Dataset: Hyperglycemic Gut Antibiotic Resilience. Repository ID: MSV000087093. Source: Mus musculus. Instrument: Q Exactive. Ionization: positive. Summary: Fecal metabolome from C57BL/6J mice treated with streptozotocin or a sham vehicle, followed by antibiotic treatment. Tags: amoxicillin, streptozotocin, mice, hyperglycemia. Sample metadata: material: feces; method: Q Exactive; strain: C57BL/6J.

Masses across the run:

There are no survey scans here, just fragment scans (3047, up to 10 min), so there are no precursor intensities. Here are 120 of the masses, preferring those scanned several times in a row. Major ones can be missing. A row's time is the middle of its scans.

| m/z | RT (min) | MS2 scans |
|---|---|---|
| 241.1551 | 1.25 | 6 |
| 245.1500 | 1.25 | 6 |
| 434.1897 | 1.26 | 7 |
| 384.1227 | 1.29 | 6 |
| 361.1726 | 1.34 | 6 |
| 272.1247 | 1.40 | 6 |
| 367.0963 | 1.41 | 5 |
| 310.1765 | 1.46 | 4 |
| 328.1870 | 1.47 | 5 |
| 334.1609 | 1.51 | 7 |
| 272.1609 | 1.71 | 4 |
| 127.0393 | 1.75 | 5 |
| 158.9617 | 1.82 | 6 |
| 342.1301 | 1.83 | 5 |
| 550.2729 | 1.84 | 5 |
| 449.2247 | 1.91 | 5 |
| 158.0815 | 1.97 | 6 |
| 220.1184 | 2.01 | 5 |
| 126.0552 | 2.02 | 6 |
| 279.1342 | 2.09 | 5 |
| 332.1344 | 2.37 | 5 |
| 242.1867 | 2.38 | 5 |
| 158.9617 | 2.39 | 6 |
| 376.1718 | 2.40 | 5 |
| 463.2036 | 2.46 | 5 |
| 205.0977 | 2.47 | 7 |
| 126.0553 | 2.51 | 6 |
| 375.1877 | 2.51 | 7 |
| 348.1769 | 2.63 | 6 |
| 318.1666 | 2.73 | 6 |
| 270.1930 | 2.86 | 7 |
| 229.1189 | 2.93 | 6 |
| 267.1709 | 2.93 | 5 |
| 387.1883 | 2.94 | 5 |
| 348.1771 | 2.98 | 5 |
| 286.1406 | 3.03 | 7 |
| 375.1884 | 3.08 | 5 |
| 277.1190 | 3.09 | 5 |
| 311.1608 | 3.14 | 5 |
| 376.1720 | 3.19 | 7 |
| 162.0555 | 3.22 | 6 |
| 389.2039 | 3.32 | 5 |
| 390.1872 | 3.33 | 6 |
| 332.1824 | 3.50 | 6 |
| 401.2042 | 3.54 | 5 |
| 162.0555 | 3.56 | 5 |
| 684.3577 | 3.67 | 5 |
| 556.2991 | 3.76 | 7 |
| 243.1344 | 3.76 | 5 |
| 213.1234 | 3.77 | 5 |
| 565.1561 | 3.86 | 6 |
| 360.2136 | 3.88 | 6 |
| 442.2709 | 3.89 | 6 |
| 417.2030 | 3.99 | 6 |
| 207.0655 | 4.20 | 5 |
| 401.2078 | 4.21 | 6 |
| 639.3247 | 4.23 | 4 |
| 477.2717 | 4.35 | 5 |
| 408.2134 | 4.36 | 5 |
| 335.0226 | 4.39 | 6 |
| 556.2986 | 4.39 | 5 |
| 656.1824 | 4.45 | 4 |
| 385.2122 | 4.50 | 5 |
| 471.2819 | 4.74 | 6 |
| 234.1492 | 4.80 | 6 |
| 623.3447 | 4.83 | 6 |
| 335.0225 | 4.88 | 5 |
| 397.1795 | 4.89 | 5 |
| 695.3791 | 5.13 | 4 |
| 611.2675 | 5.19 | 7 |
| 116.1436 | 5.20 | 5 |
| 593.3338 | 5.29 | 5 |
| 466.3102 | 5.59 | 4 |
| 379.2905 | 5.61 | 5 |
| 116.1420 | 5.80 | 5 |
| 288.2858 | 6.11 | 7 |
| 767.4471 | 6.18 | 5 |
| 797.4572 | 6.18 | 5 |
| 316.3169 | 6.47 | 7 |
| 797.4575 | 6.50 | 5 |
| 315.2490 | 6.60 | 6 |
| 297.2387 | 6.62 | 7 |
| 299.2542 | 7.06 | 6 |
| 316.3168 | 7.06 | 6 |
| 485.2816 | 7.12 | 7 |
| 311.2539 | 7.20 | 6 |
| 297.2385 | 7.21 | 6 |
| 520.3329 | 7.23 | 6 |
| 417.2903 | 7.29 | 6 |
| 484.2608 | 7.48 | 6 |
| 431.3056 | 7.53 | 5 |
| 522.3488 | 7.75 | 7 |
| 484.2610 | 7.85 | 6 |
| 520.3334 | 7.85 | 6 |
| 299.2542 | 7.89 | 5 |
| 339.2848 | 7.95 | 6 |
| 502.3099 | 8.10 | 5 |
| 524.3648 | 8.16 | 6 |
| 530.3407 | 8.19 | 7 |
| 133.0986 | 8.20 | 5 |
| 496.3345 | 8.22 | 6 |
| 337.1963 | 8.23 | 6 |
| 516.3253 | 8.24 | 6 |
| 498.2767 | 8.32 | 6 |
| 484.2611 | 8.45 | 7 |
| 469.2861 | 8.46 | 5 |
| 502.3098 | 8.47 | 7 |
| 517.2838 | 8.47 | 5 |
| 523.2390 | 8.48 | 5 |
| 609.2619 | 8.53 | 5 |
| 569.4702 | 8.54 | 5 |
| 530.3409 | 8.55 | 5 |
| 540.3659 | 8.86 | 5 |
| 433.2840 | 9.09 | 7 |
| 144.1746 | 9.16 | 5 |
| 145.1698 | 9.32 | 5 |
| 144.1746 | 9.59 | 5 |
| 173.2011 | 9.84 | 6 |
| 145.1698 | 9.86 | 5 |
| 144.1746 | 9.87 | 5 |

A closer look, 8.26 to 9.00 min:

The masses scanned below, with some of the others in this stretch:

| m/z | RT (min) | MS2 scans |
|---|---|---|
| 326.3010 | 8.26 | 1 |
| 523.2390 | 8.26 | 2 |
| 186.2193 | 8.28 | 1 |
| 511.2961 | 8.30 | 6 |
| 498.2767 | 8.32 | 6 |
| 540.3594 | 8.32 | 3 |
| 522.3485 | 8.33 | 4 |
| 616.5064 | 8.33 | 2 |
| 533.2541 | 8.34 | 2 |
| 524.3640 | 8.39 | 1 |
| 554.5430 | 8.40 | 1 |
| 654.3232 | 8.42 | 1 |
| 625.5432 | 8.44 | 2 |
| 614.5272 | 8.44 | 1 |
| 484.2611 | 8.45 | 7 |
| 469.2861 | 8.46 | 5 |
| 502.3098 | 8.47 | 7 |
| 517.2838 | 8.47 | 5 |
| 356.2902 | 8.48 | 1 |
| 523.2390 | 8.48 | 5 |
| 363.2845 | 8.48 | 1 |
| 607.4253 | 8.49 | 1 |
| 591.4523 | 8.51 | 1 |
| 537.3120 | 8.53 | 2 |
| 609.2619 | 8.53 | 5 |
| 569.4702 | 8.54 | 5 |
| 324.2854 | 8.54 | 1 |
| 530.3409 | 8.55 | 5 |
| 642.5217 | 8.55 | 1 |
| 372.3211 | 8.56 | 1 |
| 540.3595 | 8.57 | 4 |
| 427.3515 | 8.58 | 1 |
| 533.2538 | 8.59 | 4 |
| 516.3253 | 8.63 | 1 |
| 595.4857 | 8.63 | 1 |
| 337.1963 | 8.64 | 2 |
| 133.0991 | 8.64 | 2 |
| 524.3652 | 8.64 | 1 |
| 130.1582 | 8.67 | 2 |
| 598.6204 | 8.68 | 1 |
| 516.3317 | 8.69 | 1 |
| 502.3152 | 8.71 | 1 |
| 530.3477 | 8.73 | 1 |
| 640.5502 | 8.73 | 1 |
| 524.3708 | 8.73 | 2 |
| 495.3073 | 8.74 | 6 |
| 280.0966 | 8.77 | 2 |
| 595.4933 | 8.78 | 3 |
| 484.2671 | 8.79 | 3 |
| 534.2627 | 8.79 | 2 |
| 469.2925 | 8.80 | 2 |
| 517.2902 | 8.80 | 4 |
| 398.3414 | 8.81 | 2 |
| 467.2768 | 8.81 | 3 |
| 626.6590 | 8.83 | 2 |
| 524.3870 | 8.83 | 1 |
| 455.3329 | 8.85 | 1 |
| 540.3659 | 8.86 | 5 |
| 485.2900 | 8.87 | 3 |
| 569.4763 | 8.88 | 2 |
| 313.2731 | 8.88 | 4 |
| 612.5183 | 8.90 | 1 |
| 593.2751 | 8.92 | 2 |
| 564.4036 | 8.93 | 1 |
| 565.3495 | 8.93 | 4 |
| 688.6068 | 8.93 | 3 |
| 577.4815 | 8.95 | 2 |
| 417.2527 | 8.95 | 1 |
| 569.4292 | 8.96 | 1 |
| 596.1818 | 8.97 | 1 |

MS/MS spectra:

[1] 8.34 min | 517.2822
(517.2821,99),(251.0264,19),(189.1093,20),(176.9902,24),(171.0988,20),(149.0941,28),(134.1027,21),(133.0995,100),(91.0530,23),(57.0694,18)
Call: By mass alone: 57.0694 C4H9+. Formula: undetermined. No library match.

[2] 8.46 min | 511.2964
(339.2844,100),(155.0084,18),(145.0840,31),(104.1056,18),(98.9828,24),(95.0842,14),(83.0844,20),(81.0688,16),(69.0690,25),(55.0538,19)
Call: By mass alone: 55.0538 C4H7+. Formula: undetermined. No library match.

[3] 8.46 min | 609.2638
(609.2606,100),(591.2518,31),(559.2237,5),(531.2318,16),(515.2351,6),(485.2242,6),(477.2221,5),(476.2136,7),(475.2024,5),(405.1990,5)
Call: Mass differences fit H2O to 591.2518, C5H8O4 to 477.2221. Formula candidates: C33H41N2O7S+ 0.51. If right, neutral C33H40N2O7S, [M+H]+. Under C33H41N2O7S+: fragment formulas: 591.2518 C33H39N2O6S+, 559.2237 C32H35N2O5S+, 531.2318 C31H35N2O4S+, 515.2351 C31H35N2O3S+, 485.2242 C30H33N2O2S+, 477.2221 C28H33N2O3S+, 475.2024 C31H27N2O3+, 405.1990 C25H29N2OS+. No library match.

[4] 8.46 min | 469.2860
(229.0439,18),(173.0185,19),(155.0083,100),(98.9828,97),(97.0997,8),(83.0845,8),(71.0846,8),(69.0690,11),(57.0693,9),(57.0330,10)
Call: By mass alone: 57.0693 C4H9+, 57.0330 C3H5O+. Formula: undetermined. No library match.

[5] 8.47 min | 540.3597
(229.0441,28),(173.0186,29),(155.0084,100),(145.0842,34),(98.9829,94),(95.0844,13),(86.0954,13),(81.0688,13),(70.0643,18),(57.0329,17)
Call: By mass alone: 57.0329 C3H5O+. Formula: undetermined. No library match.

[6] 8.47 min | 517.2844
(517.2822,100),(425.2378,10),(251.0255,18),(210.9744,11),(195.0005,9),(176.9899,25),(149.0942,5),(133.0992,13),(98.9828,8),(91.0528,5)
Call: Formula: undetermined. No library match.

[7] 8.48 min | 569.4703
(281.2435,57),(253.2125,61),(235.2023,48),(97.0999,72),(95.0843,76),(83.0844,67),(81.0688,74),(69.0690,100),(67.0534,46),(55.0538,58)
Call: By mass alone: 55.0538 C4H7+. Formula: undetermined. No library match.

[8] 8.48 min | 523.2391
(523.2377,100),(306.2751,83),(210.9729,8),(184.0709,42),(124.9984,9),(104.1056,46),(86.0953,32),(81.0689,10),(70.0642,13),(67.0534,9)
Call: Formula: undetermined. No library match.

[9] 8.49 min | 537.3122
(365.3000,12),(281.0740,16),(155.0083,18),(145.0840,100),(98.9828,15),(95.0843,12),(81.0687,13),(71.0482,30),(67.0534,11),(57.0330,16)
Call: By mass alone: 57.0330 C3H5O+. Formula: undetermined. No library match.

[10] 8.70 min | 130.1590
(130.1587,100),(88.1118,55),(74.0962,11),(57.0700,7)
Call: The ion is C8H20N+. Likely class: Organonitrogen compounds.
Peak assignments:
57.0700 = C4H9+ (C4H11N lost)
74.0962 = C4H12N+ (C4H8 lost)
88.1118 = C5H14N+ (C3H6 lost)
130.1587 = precursor

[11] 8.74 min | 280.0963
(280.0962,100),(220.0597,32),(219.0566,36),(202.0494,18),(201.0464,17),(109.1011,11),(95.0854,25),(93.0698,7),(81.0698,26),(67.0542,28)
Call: Mass differences fit C6H6 to 202.0494. By mass alone: 109.1011 C8H13+, 95.0854 C7H11+, 93.0698 C7H9+, 81.0698 C6H9+, 67.0542 C5H7+. Formula: undetermined. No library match.

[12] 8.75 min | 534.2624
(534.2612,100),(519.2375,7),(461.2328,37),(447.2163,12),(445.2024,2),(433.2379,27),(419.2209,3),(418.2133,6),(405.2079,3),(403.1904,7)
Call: Formula candidates: C28H41NO7P+ 0.30. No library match.

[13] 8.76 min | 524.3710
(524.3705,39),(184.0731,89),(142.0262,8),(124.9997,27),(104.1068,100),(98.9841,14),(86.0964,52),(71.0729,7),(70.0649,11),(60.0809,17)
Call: Level 3: LPC 18:0 | C26H54NO7P | [M+H]+.
Peak assignments:
60.0809 = C3H10N+
70.0649 = C4H8N+
86.0964 = C5H12N+
98.9841 = H4O4P+
104.1068 = C5H14NO+
124.9997 = C2H6O4P+
142.0262 = C2H9NO4P+
184.0731 = C5H15NO4P+
524.3705 = precursor

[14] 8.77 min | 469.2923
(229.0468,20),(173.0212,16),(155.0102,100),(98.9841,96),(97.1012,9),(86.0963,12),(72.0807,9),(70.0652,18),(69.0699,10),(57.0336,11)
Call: By mass alone: 97.1012 C7H13+, 86.0963 C5H12N+, 72.0807 C4H10N+, 70.0652 C4H8N+, 69.0699 C5H9+, 57.0336 C3H5O+. Formula: undetermined. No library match.

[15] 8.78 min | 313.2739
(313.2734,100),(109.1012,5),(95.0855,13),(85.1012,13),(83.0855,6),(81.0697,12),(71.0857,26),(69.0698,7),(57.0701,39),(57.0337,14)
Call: The ion is C19H37O3+. Likely class: Glycerolipids. Possibly formed in the source.
Peak assignments:
57.0337 = C3H5O+
57.0701 = C4H9+
69.0698 = C5H9+
71.0857 = C5H11+
81.0697 = C6H9+
83.0855 = C6H11+
85.1012 = C6H13+
95.0855 = C7H11+
109.1012 = C8H13+
313.2734 = precursor

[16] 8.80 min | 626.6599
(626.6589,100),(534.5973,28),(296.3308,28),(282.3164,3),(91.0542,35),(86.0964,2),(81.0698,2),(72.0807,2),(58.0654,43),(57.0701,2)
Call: [M]+ of C44H84N; a weak lead is benzyl-methyl-dioctadecylazanium, CCCCCCCCCCCCCCCCCC[N+](C)(CCCCCCCCCCCCCCCCCC)Cc1ccccc1 or something close to it. Likely class: Benzene and substituted derivatives.
Peak assignments:
57.0701 = C4H9+
58.0654 = C3H8N+
72.0807 = C4H10N+
81.0698 = C6H9+
86.0964 = C5H12N+
91.0542 = C7H7+
282.3164 = C19H40N+
296.3308 = C20H42N+
534.5973 = C37H76N+ (C7H8 lost)
626.6589 = precursor

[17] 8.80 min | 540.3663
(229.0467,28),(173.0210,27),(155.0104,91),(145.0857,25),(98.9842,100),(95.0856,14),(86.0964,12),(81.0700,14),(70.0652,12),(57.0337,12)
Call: Tentative composition C26H55NO8P+. Another ion of the same compound would help confirm this.
Peak assignments:
57.0337 = C3H5O+
70.0652 = C4H8N+
81.0700 = C6H9+
86.0964 = C5H12N+
95.0856 = C7H11+
98.9842 = H4O4P+
145.0857 = C7H13O3+
155.0104 = C3H8O5P+
173.0210 = C3H10O6P+
229.0467 = C6H14O7P+

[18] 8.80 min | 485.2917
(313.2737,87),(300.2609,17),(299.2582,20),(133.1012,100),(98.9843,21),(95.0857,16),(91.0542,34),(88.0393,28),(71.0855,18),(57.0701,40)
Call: Tentatively CCCc1ccc(C2OC(C(O)CO)C3OC(c4ccc(CCC)cc4)OC(CCC)C3O2)cc1 (C29H40O6, [M+H]+). A better scan would help confirm this.
Peak assignments:
57.0701 = C4H9+
71.0855 = C5H11+
91.0542 = C7H7+
95.0857 = C7H11+
133.1012 = C10H13+
299.2582 = C18H35O3+
Candidates for C29H40O6 [M+H]+, with the chance of each:
CCCc1ccc(C2OC(C(O)CO)C3OC(c4ccc(CCC)cc4)OC(CCC)C3O2)cc1 0.63
not listed 0.37

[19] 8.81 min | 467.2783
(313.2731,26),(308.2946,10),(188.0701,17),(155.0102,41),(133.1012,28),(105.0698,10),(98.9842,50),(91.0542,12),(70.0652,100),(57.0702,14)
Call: By mass alone: 133.1012 C10H13+, 105.0698 C8H9+, 91.0542 C7H7+, 70.0652 C4H8N+, 57.0702 C4H9+. Formula: undetermined. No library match.

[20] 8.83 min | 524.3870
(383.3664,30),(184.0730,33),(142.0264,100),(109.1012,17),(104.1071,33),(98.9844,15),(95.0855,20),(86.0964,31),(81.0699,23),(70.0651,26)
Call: Tentative composition C30H55NO4P+. A better scan would help confirm this.
Peak assignments:
70.0651 = C4H8N+
81.0699 = C6H9+
86.0964 = C5H12N+
95.0855 = C7H11+
98.9844 = H4O4P+
104.1071 = C5H14NO+
109.1012 = C8H13+
142.0264 = C2H9NO4P+
184.0730 = C5H15NO4P+
383.3664 = C28H47+

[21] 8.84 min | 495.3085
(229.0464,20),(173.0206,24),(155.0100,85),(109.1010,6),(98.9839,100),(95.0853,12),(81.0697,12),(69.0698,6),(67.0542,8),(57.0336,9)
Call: C24H48O8P+; most likely C24H47O8P as [M+H]+. No structure assigned. Likely class: Glycerophospholipids.
Peak assignments:
57.0336 = C3H5O+
67.0542 = C5H7+
69.0698 = C5H9+
81.0697 = C6H9+
95.0853 = C7H11+
98.9839 = H4O4P+
109.1010 = C8H13+
155.0100 = C3H8O5P+
173.0206 = C3H10O6P+
229.0464 = C6H14O7P+

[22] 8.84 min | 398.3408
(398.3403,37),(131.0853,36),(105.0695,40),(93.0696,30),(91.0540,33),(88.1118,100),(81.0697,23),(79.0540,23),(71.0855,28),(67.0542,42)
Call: *NCCCCC with * = one 22:6 acyl chain, C27H43NO, [M+H]+ (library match).
Peak assignments:
67.0542 = C5H7+
71.0855 = C5H11+
79.0540 = C6H7+
81.0697 = C6H9+
88.1118 = C5H14N+
91.0540 = C7H7+
93.0696 = C7H9+
105.0695 = C8H9+
131.0853 = C10H11+
398.3403 = precursor

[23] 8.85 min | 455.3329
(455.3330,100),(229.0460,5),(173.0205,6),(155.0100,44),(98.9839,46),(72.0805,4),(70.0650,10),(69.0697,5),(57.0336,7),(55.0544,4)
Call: By mass alone: 72.0805 C4H10N+, 70.0650 C4H8N+, 69.0697 C5H9+, 57.0336 C3H5O+, 55.0544 C4H7+. Formula: undetermined. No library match.

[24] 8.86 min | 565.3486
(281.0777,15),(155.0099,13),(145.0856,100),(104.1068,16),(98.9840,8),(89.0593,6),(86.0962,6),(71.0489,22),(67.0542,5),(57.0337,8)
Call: Tentative composition C28H54O9P+.
Peak assignments:
57.0337 = C3H5O+
67.0542 = C5H7+
71.0489 = C4H7O+
89.0593 = C4H9O2+
98.9840 = H4O4P+
145.0856 = C7H13O3+
155.0099 = C3H8O5P+
281.0777 = C10H18O7P+

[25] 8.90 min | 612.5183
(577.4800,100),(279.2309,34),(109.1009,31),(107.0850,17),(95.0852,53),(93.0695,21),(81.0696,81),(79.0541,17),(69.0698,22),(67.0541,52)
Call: Tentative composition C36H70NO6+.
Peak assignments:
67.0541 = C5H7+
69.0698 = C5H9+
79.0541 = C6H7+
81.0696 = C6H9+
93.0695 = C7H9+
95.0852 = C7H11+
107.0850 = C8H11+
109.1009 = C8H13+
279.2309 = C18H31O2+
577.4800 = C36H65O5+ (H2O + NH3 lost)

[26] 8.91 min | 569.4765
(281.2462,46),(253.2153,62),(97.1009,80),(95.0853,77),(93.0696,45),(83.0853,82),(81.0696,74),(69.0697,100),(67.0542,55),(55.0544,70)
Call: Tentative composition C34H65O6+.
Peak assignments:
55.0544 = C4H7+
67.0542 = C5H7+
69.0697 = C5H9+
81.0696 = C6H9+
83.0853 = C6H11+
93.0696 = C7H9+
95.0853 = C7H11+
97.1009 = C7H13+
253.2153 = C16H29O2+
281.2462 = C18H33O2+

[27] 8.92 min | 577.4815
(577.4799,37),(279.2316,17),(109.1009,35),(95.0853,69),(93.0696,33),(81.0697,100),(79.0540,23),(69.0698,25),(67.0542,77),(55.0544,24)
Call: Tentative composition C36H65O5+. A better scan would help confirm this.
Peak assignments:
55.0544 = C4H7+
67.0542 = C5H7+
69.0698 = C5H9+
79.0540 = C6H7+
81.0697 = C6H9+
93.0696 = C7H9+
95.0853 = C7H11+
109.1009 = C8H13+
279.2316 = C18H31O2+
577.4799 = precursor

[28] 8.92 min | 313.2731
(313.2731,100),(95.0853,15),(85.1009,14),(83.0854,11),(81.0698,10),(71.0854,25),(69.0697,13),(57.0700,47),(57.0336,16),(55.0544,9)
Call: The ion is C19H37O3+.
Peak assignments:
55.0544 = C4H7+
57.0336 = C3H5O+
57.0700 = C4H9+
69.0697 = C5H9+
71.0854 = C5H11+
81.0698 = C6H9+
83.0854 = C6H11+
85.1009 = C6H13+
95.0853 = C7H11+
313.2731 = precursor

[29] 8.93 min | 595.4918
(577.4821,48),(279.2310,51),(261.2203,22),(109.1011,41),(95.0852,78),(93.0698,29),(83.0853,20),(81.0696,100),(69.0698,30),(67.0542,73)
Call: Mass differences fit H2O to 577.4821. By mass alone: 109.1011 C8H13+, 95.0852 C7H11+, 93.0698 C7H9+, 83.0853 C6H11+, 81.0696 C6H9+, 69.0698 C5H9+, 67.0542 C5H7+. Formula: undetermined. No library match.

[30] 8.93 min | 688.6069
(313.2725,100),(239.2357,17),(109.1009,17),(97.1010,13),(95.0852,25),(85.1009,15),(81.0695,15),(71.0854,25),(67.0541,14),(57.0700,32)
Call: C40H82NO7+; most likely C40H78O7 as [M+NH4]+. No structure assigned. Likely class: Glycerolipids.
Peak assignments:
57.0700 = C4H9+
67.0541 = C5H7+
71.0854 = C5H11+
81.0695 = C6H9+
85.1009 = C6H13+
95.0852 = C7H11+
97.1010 = C7H13+
109.1009 = C8H13+
313.2725 = C19H37O3+
Candidates for C40H78O7 [M+NH4]+, with the chance of each:
CCCCCCCCCCCCCCCCCC(=O)OCC(O)COCC(O)COC(=O)CCCCCCCCCCCCCCC (in silico) 0.06
CCCCCCCCCCCCCCCCCC(=O)OCC(COC(=O)CCCCCCCCCCCCCCC)OCC(O)CO 0.04
CCCCCCCCCCCCCCCCCC(=O)OCC(CO)OC(CO)COC(=O)CCCCCCCCCCCCCCC 0.04
not listed 0.86

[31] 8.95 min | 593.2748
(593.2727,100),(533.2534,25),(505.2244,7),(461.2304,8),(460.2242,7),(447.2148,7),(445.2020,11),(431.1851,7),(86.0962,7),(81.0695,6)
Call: Tentative composition C35H37N4O5+. A better scan would help confirm this.
Peak assignments:
81.0695 = C6H9+
86.0962 = C5H12N+
460.2242 = C27H30N3O4+
505.2244 = C31H29N4O3+ (C4H8O2 lost)
533.2534 = C33H33N4O3+ (C2H4O2 lost)
593.2727 = precursor

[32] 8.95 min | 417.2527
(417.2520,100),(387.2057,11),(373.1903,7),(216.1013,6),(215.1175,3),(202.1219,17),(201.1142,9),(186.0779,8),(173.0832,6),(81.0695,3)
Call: By mass alone: 81.0695 C6H9+. Formula: undetermined. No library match.

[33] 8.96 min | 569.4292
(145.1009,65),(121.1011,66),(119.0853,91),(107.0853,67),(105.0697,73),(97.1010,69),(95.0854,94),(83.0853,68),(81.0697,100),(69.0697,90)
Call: By mass alone: 145.1009 C11H13+, 121.1011 C9H13+, 119.0853 C9H11+, 107.0853 C8H11+, 105.0697 C8H9+, 97.1010 C7H13+, 95.0854 C7H11+, 83.0853 C6H11+, 81.0697 C6H9+, 69.0697 C5H9+. Formula candidates: C30H57N4O6+ 0.14. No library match.

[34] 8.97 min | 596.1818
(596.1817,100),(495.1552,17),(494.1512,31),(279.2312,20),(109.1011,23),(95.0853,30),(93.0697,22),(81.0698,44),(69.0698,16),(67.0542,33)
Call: By mass alone: 109.1011 C8H13+, 95.0853 C7H11+, 93.0697 C7H9+, 81.0698 C6H9+, 69.0698 C5H9+, 67.0542 C5H7+. Formula candidates: C23H34NO17+ 0.45; C21H35NNaO17+ 0.11. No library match.

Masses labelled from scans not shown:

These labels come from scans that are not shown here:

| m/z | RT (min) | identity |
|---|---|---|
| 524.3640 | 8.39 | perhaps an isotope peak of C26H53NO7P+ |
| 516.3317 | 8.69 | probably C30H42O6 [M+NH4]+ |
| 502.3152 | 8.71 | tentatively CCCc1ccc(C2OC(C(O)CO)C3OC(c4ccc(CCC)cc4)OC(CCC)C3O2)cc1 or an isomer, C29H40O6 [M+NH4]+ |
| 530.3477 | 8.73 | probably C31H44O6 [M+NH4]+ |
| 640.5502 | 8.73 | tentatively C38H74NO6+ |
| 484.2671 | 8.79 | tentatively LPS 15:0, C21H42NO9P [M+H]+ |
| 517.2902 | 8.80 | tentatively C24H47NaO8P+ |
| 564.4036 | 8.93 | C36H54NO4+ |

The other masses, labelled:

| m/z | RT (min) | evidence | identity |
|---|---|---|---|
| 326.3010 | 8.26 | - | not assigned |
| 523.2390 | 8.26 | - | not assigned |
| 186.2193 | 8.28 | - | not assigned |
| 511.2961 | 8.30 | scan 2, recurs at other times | not assigned (perhaps background, or a peak's tail) |
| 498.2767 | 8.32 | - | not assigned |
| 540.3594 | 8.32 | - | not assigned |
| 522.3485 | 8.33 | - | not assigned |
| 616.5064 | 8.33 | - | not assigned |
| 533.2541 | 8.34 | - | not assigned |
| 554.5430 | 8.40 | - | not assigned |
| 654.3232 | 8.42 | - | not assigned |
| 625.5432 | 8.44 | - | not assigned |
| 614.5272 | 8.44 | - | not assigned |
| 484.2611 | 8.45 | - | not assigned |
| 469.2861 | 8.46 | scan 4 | not assigned |
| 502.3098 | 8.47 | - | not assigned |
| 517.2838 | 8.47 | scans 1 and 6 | not assigned |
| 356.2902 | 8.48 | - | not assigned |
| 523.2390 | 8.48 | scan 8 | not assigned |
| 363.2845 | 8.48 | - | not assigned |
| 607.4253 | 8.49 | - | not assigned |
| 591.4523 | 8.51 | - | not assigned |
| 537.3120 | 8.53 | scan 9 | not assigned |
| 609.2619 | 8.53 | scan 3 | not assigned |
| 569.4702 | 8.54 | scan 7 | not assigned |
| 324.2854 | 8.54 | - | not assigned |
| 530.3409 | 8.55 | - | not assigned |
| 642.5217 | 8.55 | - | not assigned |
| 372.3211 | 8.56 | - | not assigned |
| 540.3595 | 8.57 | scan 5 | not assigned |
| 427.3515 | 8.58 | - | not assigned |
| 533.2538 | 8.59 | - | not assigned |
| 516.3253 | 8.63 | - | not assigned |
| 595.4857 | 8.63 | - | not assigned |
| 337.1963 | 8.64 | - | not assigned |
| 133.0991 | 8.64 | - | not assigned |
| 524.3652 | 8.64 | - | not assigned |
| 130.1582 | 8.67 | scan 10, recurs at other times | C8H20N+ (perhaps background, or a peak's tail) |
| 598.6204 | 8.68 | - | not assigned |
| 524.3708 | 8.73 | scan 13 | LPC 18:0, C26H54NO7P [M+H]+ |
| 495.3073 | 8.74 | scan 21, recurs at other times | probably C24H47O8P [M+H]+ (perhaps background, or a peak's tail) |
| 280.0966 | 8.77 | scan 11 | not assigned |
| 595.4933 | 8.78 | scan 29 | not assigned |
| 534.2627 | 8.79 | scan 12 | not assigned |
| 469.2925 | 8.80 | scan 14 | not assigned |
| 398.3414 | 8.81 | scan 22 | probably C27H43NO [M+H]+ |
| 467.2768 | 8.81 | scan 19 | not assigned |
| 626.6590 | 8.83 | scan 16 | tentatively benzyl-methyl-dioctadecylazanium or an isomer, C44H84N [M]+, usually a lab contaminant |
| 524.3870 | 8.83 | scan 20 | tentatively C30H55NO4P+ |
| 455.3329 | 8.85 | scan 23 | not assigned |
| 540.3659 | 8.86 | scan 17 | tentatively C26H55NO8P+ |
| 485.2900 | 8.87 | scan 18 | tentatively CCCc1ccc(C2OC(C(O)CO)C3OC(c4ccc(CCC)cc4)OC(CCC)C3O2)cc1, C29H40O6 [M+H]+ |
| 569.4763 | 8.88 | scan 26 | tentatively C34H65O6+ |
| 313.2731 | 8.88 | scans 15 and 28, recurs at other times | C19H37O3+ (perhaps background, or a peak's tail) |
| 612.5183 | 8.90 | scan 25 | tentatively C36H70NO6+ |
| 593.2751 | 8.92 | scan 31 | tentatively C35H37N4O5+ |
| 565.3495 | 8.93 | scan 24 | tentatively C28H54O9P+ |
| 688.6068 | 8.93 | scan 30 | probably C40H78O7 [M+NH4]+ |
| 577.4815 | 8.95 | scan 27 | tentatively C36H65O5+ |
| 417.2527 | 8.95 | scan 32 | not assigned |
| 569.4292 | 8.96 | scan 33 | not assigned |
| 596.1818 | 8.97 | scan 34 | not assigned |